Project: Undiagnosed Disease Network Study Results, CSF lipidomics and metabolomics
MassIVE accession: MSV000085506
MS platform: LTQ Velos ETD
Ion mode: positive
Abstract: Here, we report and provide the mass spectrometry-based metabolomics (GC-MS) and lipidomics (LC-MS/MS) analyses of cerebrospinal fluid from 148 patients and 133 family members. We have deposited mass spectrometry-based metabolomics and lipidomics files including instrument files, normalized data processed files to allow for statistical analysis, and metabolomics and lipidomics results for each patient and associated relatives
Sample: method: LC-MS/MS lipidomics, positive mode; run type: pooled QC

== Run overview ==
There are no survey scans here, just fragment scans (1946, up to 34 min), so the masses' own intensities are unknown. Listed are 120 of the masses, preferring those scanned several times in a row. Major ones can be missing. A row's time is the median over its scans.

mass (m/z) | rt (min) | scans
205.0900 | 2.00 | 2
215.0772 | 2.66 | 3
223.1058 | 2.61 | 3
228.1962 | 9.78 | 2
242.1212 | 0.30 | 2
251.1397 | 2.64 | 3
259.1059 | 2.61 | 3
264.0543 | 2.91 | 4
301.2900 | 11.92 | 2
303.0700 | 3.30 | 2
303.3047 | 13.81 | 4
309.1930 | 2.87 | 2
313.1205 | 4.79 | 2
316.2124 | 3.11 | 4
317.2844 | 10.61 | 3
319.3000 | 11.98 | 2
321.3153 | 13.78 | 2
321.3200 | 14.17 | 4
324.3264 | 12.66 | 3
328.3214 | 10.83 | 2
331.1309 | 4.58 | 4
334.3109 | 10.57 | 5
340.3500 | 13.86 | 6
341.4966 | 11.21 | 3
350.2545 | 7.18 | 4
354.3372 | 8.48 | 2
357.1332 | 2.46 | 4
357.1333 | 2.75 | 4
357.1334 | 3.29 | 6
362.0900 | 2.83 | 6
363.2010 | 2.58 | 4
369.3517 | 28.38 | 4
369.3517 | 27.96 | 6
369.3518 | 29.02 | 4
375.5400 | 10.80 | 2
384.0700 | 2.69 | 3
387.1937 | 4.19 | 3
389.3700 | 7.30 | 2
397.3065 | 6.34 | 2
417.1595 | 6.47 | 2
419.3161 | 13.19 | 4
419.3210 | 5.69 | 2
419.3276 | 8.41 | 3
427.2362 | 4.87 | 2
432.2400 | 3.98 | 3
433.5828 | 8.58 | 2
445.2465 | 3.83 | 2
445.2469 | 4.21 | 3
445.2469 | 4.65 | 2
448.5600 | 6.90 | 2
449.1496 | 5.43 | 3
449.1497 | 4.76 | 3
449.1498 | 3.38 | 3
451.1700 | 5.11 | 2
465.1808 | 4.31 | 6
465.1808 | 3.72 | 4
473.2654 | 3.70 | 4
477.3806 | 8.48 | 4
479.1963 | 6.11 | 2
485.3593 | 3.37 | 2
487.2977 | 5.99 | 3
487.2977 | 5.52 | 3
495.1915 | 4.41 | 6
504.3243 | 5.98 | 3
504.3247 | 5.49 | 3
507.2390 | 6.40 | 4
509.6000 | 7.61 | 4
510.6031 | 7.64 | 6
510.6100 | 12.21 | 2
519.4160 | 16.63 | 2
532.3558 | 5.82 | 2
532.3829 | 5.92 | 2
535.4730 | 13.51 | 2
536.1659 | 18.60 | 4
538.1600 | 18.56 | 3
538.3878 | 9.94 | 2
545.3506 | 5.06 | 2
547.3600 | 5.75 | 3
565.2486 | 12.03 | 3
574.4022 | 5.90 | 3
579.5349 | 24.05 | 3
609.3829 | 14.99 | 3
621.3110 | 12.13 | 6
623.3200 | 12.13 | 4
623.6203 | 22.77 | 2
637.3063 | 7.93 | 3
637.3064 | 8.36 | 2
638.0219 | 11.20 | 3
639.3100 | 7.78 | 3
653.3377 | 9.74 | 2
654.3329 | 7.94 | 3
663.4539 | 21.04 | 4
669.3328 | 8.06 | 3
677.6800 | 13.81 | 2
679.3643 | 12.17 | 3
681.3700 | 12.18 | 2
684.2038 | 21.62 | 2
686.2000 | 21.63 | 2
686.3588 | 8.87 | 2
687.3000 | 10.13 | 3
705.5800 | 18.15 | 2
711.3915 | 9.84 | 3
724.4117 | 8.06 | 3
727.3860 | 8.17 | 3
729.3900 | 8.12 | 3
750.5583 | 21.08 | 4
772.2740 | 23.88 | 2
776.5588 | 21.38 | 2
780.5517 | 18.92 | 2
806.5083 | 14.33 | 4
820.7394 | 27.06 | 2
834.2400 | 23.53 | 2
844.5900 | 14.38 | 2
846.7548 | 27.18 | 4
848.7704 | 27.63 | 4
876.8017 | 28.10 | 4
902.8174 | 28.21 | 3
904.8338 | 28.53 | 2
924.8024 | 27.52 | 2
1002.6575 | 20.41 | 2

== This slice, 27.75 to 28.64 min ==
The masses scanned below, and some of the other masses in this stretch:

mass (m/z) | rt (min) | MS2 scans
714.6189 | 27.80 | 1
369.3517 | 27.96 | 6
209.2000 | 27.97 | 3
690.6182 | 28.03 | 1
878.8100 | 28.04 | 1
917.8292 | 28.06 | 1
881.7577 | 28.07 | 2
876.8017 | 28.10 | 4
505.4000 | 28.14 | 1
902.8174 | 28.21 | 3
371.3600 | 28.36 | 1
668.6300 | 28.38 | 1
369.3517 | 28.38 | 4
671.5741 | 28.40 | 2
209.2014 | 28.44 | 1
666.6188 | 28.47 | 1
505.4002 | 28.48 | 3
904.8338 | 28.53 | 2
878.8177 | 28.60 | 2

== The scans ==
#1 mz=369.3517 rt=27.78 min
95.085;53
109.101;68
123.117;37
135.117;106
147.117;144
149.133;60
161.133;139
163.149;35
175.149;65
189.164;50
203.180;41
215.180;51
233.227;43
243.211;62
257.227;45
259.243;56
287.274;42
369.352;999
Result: The ion is C27H45+. Estimated probability 1.00. Likely class: Steroids and steroid derivatives.
Annotated peaks:
95.085 C7H11+
109.101 C8H13+
123.117 C9H15+
135.117 C10H15+
147.117 C11H15+
149.133 C11H17+
161.133 C12H17+
163.149 C12H19+
175.149 C13H19+
189.164 C14H21+
203.180 C15H23+
215.180 C16H23+
233.227 C17H29+
243.211 C18H27+
257.227 C19H29+
259.243 C19H31+
287.274 C21H35+ (C6H10 lost)
369.352 C27H45+ precursor

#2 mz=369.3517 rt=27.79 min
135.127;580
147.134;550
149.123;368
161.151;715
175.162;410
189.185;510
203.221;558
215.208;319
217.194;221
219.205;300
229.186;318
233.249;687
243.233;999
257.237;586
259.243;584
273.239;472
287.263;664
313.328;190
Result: The ion is C27H45+. A better scan would help confirm this. Much of the strong signal is not assigned to this ion.

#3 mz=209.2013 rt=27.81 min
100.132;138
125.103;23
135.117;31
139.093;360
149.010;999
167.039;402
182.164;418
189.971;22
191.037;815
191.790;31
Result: The ion is C13H25N2+. A better scan would help confirm this. Much of the strong signal is not assigned to this ion.

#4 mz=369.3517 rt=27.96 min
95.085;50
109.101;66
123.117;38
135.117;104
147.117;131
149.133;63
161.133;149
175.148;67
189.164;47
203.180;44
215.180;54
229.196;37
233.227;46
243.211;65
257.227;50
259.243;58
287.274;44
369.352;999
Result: The ion is C27H45+. Estimated probability 1.00.
Annotated peaks:
95.085 C7H11+
109.101 C8H13+
123.117 C9H15+
135.117 C10H15+
147.117 C11H15+
149.133 C11H17+
161.133 C12H17+
175.148 C13H19+
189.164 C14H21+
203.180 C15H23+
215.180 C16H23+
229.196 C17H25+
233.227 C17H29+
243.211 C18H27+
257.227 C19H29+
259.243 C19H31+
287.274 C21H35+ (C6H10 lost)
369.352 C27H45+ precursor

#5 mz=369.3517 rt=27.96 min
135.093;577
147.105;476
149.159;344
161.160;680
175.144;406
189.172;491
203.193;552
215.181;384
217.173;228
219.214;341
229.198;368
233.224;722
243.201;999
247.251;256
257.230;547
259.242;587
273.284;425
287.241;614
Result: The ion is C27H45+. A better scan would help confirm this. Much of the strong signal is not assigned to this ion.

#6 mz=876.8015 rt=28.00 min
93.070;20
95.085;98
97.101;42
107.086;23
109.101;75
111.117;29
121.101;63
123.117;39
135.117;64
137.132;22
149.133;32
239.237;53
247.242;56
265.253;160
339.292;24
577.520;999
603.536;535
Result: Level 3: TG 52:2 | C55H102O6 | [M+NH4]+.
Annotated peaks:
95.085 C7H11+
97.101 C7H13+
109.101 C8H13+
121.101 C9H13+
135.117 C10H15+
239.237 C16H31O+
247.242 C18H31+
265.253 C18H33O+
577.520 C37H69O4+
603.536 C39H71O4+

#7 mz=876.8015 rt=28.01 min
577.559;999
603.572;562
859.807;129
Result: Tentative composition C55H106NO6+.
Annotated peaks:
577.559 C38H73O3+
603.572 C40H75O3+

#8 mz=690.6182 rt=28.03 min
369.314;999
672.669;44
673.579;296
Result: Tentative composition C47H80NO2+. A better scan would help confirm this.

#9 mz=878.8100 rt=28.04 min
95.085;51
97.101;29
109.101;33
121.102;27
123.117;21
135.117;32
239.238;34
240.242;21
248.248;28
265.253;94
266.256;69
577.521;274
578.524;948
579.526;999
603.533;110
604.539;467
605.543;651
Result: The ion is C55H106NO6+. The selected precursor is its M+2 isotope peak.

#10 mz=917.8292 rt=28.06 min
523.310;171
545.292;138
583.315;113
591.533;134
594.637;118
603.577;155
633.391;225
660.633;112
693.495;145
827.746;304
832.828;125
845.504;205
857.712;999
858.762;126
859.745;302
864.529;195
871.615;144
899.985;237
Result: Tentative composition C57H109N2O6+. This ion alone may not settle the call.

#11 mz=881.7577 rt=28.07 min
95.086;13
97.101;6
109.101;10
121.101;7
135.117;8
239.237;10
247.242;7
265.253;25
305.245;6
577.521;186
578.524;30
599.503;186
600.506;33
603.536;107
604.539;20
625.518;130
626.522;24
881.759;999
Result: Elutes with scan 6, and the two masses fit one molecule, C55H102O6, as [M+NH4]+ there and [M+Na]+ here. That would make the ion C55H102NaO6+.
Annotated peaks:
95.086 C7H11+
109.101 C8H13+
135.117 C10H15+
239.237 C16H31O+
265.253 C18H33O+
577.521 C37H69O4+
603.536 C39H71O4+
625.518 C39H70NaO4+
881.759 C55H102NaO6+ precursor

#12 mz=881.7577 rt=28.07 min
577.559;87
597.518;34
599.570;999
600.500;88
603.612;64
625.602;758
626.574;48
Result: Elutes with scan 6, and together they fit one molecule, C55H102O6, as [M+NH4]+ there and [M+Na]+ here. The ion is then C55H102NaO6+.

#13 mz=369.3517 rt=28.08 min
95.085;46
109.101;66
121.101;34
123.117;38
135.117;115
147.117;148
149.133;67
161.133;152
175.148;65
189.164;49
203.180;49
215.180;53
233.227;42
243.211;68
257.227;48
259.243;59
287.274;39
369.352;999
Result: The ion is C27H45+. Estimated probability 1.00.
Annotated peaks:
95.085 C7H11+
109.101 C8H13+
121.101 C9H13+
123.117 C9H15+
135.117 C10H15+
147.117 C11H15+
149.133 C11H17+
161.133 C12H17+
175.148 C13H19+
189.164 C14H21+
203.180 C15H23+
215.180 C16H23+
233.227 C17H29+
243.211 C18H27+
257.227 C19H29+
259.243 C19H31+
287.274 C21H35+ (C6H10 lost)
369.352 C27H45+ precursor

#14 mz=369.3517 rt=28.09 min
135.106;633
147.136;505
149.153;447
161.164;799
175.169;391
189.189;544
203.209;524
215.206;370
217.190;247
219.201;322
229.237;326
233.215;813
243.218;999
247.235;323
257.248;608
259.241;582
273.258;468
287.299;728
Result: Tentative composition C27H45+. A better scan would help confirm this. Much of the strong signal is not assigned to this ion.

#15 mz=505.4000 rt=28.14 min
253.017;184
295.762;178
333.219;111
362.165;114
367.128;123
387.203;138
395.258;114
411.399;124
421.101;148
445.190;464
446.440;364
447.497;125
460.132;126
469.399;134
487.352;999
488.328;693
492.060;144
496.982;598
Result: Tentative composition C30H53N2O4+. A better scan would help confirm this.

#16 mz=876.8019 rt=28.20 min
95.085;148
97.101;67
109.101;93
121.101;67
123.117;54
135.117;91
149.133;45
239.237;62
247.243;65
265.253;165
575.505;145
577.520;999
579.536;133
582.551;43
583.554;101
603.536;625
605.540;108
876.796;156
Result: Lipid: TG 52:2 (C55H102O6, [M+NH4]+). Sum composition; the individual chains are not resolved.
Annotated peaks:
95.085 C7H11+
97.101 C7H13+
109.101 C8H13+
121.101 C9H13+
123.117 C9H15+
135.117 C10H15+
149.133 C11H17+
239.237 C16H31O+
247.243 C18H31+
265.253 C18H33O+
575.505 C37H67O4+
577.520 C37H69O4+
579.536 C37H71O4+
603.536 C39H71O4+
876.796 C55H106NO6+ precursor

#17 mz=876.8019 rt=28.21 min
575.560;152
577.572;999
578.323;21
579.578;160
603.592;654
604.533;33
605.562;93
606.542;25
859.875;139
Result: The ion is C55H106NO6+. A better scan would help confirm this.

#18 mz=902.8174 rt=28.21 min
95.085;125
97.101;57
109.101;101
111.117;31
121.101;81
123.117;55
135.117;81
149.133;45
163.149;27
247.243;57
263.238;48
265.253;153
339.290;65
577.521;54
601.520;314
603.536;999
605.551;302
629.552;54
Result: Lipid: TG 54:3 (C57H104O6, [M+NH4]+).
Annotated peaks:
95.085 C7H11+
97.101 C7H13+
109.101 C8H13+
121.101 C9H13+
123.117 C9H15+
135.117 C10H15+
149.133 C11H17+
247.243 C18H31+
263.238 C18H31O+
265.253 C18H33O+
339.290 C21H39O3+
577.521 C37H69O4+
601.520 C39H69O4+
603.536 C39H71O4+
605.551 C39H73O4+
629.552 C41H73O4+

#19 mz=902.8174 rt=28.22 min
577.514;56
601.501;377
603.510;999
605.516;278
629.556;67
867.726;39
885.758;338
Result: Tentative composition C57H108NO6+. Much of the strong signal is not assigned to this ion.

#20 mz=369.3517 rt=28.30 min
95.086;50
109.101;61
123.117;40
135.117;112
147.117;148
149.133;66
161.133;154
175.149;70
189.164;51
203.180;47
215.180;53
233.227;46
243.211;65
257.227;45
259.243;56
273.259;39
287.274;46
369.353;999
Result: The ion is C27H45+. Estimated probability 1.00. Likely class: Steroids and steroid derivatives.
Annotated peaks:
95.086 C7H11+
109.101 C8H13+
123.117 C9H15+
135.117 C10H15+
147.117 C11H15+
149.133 C11H17+
161.133 C12H17+
175.149 C13H19+
189.164 C14H21+
203.180 C15H23+
215.180 C16H23+
233.227 C17H29+
243.211 C18H27+
257.227 C19H29+
259.243 C19H31+
273.259 C20H33+ (C7H12 lost)
287.274 C21H35+ (C6H10 lost)
369.353 C27H45+ precursor

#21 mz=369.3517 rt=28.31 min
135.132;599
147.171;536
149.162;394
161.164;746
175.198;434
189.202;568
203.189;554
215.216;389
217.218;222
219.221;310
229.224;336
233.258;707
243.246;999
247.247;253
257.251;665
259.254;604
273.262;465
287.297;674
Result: Tentative composition C27H45+. A better scan would help confirm this. Much of the strong signal is not assigned to this ion.

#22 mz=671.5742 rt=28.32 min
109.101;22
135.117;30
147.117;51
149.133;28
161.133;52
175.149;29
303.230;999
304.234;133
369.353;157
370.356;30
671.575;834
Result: A weak lead: CE 18:2, C45H76O2, [M+Na]+. Estimated probability 0.58.
Annotated peaks:
147.117 C11H15+
161.133 C12H17+
303.230 C18H32NaO2+
369.353 C27H45+
671.575 C45H76NaO2+ precursor

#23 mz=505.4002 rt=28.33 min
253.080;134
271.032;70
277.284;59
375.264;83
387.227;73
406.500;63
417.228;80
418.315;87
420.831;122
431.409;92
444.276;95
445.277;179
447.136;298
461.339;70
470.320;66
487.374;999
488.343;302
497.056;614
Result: Tentative composition C30H53N2O4+. A better scan would help confirm this. Much of the strong signal is not assigned to this ion.

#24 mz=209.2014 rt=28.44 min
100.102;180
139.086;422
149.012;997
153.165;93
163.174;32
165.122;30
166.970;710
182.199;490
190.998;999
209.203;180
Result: The ion is C13H25N2+. A better scan would help confirm this. Much of the strong signal is not assigned to this ion.

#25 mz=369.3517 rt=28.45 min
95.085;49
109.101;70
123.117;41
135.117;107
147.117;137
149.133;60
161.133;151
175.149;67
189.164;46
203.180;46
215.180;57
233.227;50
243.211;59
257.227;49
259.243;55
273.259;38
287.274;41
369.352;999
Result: The ion is C27H45+. Estimated probability 1.00. Likely class: Steroids and steroid derivatives.
Annotated peaks:
95.085 C7H11+
109.101 C8H13+
123.117 C9H15+
135.117 C10H15+
147.117 C11H15+
149.133 C11H17+
161.133 C12H17+
175.149 C13H19+
189.164 C14H21+
203.180 C15H23+
215.180 C16H23+
233.227 C17H29+
243.211 C18H27+
257.227 C19H29+
259.243 C19H31+
273.259 C20H33+ (C7H12 lost)
287.274 C21H35+ (C6H10 lost)
369.352 C27H45+ precursor

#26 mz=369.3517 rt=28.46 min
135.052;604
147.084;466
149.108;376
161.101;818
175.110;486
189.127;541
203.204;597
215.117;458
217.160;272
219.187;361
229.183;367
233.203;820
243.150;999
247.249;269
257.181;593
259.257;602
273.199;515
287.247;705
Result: Tentative composition C27H45+. A better scan would help confirm this. Much of the strong signal is not assigned to this ion.

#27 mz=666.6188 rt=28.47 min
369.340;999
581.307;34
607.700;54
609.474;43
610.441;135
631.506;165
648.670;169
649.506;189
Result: Appears at about the same time as scan 22, and the two masses fit one molecule, C45H76O2, as [M+Na]+ there and [M+NH4]+ here. The ion is then C45H80NO2+.
Annotated peaks:
369.340 C26H43N+•

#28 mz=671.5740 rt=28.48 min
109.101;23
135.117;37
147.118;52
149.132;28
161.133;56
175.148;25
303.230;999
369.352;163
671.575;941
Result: A weak lead: CE 18:2, C45H76O2, [M+Na]+. Estimated probability 0.58.
Annotated peaks:
147.118 C11H15+
161.133 C12H17+
303.230 C18H32NaO2+
369.352 C27H45+
671.575 C45H76NaO2+ precursor

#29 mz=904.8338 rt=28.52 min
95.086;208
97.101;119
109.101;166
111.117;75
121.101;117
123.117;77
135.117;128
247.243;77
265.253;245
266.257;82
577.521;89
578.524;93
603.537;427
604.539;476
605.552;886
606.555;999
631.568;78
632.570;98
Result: Level 3: TG 54:2 | C57H106O6 | [M+NH4]+.
Annotated peaks:
95.086 C7H11+
97.101 C7H13+
109.101 C8H13+
111.117 C8H15+
121.101 C9H13+
123.117 C9H15+
135.117 C10H15+
247.243 C18H31+
265.253 C18H33O+
577.521 C37H69O4+
603.537 C39H71O4+
605.552 C39H73O4+
631.568 C41H75O4+

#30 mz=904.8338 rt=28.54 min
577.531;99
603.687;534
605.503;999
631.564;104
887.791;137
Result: Tentative composition C57H110NO6+. Estimated probability 0.77.
Annotated peaks:
605.503 C37H67NO5+•

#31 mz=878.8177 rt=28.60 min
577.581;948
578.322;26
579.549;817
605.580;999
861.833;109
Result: Tentative composition C55H108NO6+.

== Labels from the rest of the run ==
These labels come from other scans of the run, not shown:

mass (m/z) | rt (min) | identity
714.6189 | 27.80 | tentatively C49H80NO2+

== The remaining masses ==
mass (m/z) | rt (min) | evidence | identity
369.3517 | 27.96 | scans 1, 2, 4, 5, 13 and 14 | C27H45+
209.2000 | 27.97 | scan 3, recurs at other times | probably C13H25N2+ (the spectrum may be mixed) (perhaps background, or a peak's tail)
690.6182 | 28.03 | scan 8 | tentatively C47H80NO2+
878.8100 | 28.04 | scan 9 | perhaps an isotope peak of C55H106NO6+
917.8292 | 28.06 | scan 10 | tentatively C57H109N2O6+
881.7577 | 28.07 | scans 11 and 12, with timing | probably [M+Na]+ of the molecule that gives 876.8017 (TG 52:2)
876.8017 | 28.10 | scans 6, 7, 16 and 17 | TG 52:2, C55H102O6 [M+NH4]+
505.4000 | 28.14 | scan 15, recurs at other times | tentatively C30H53N2O4+ (perhaps background, or a peak's tail)
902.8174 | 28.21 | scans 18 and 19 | TG 54:3, C57H104O6 [M+NH4]+
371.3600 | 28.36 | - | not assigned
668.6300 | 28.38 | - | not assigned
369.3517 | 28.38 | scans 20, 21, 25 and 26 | C27H45+
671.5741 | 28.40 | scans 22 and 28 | tentatively CE 18:2, C45H76O2 [M+Na]+
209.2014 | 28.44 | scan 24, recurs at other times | probably C13H25N2+ (the spectrum may be mixed) (perhaps background, or a peak's tail)
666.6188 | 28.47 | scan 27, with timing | probably [M+NH4]+ of the molecule that gives 671.5741 (tentatively CE 18:2)
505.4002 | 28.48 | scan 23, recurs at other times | tentatively C30H53N2O4+ (the spectrum may be mixed) (perhaps background, or a peak's tail)
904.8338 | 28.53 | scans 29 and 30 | TG 54:2, C57H106O6 [M+NH4]+
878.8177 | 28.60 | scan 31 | tentatively C55H108NO6+

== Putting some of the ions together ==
- At 28.10 min, 2 masses probably come from one molecule, TG 52:2 (C55H102O6): 876.8017 [M+NH4]+ and 881.7577 [M+Na]+.
- At 28.40 min, 2 masses probably come from one molecule, tentatively CE 18:2 (C45H76O2): 671.5741 [M+Na]+ and 666.6188 [M+NH4]+.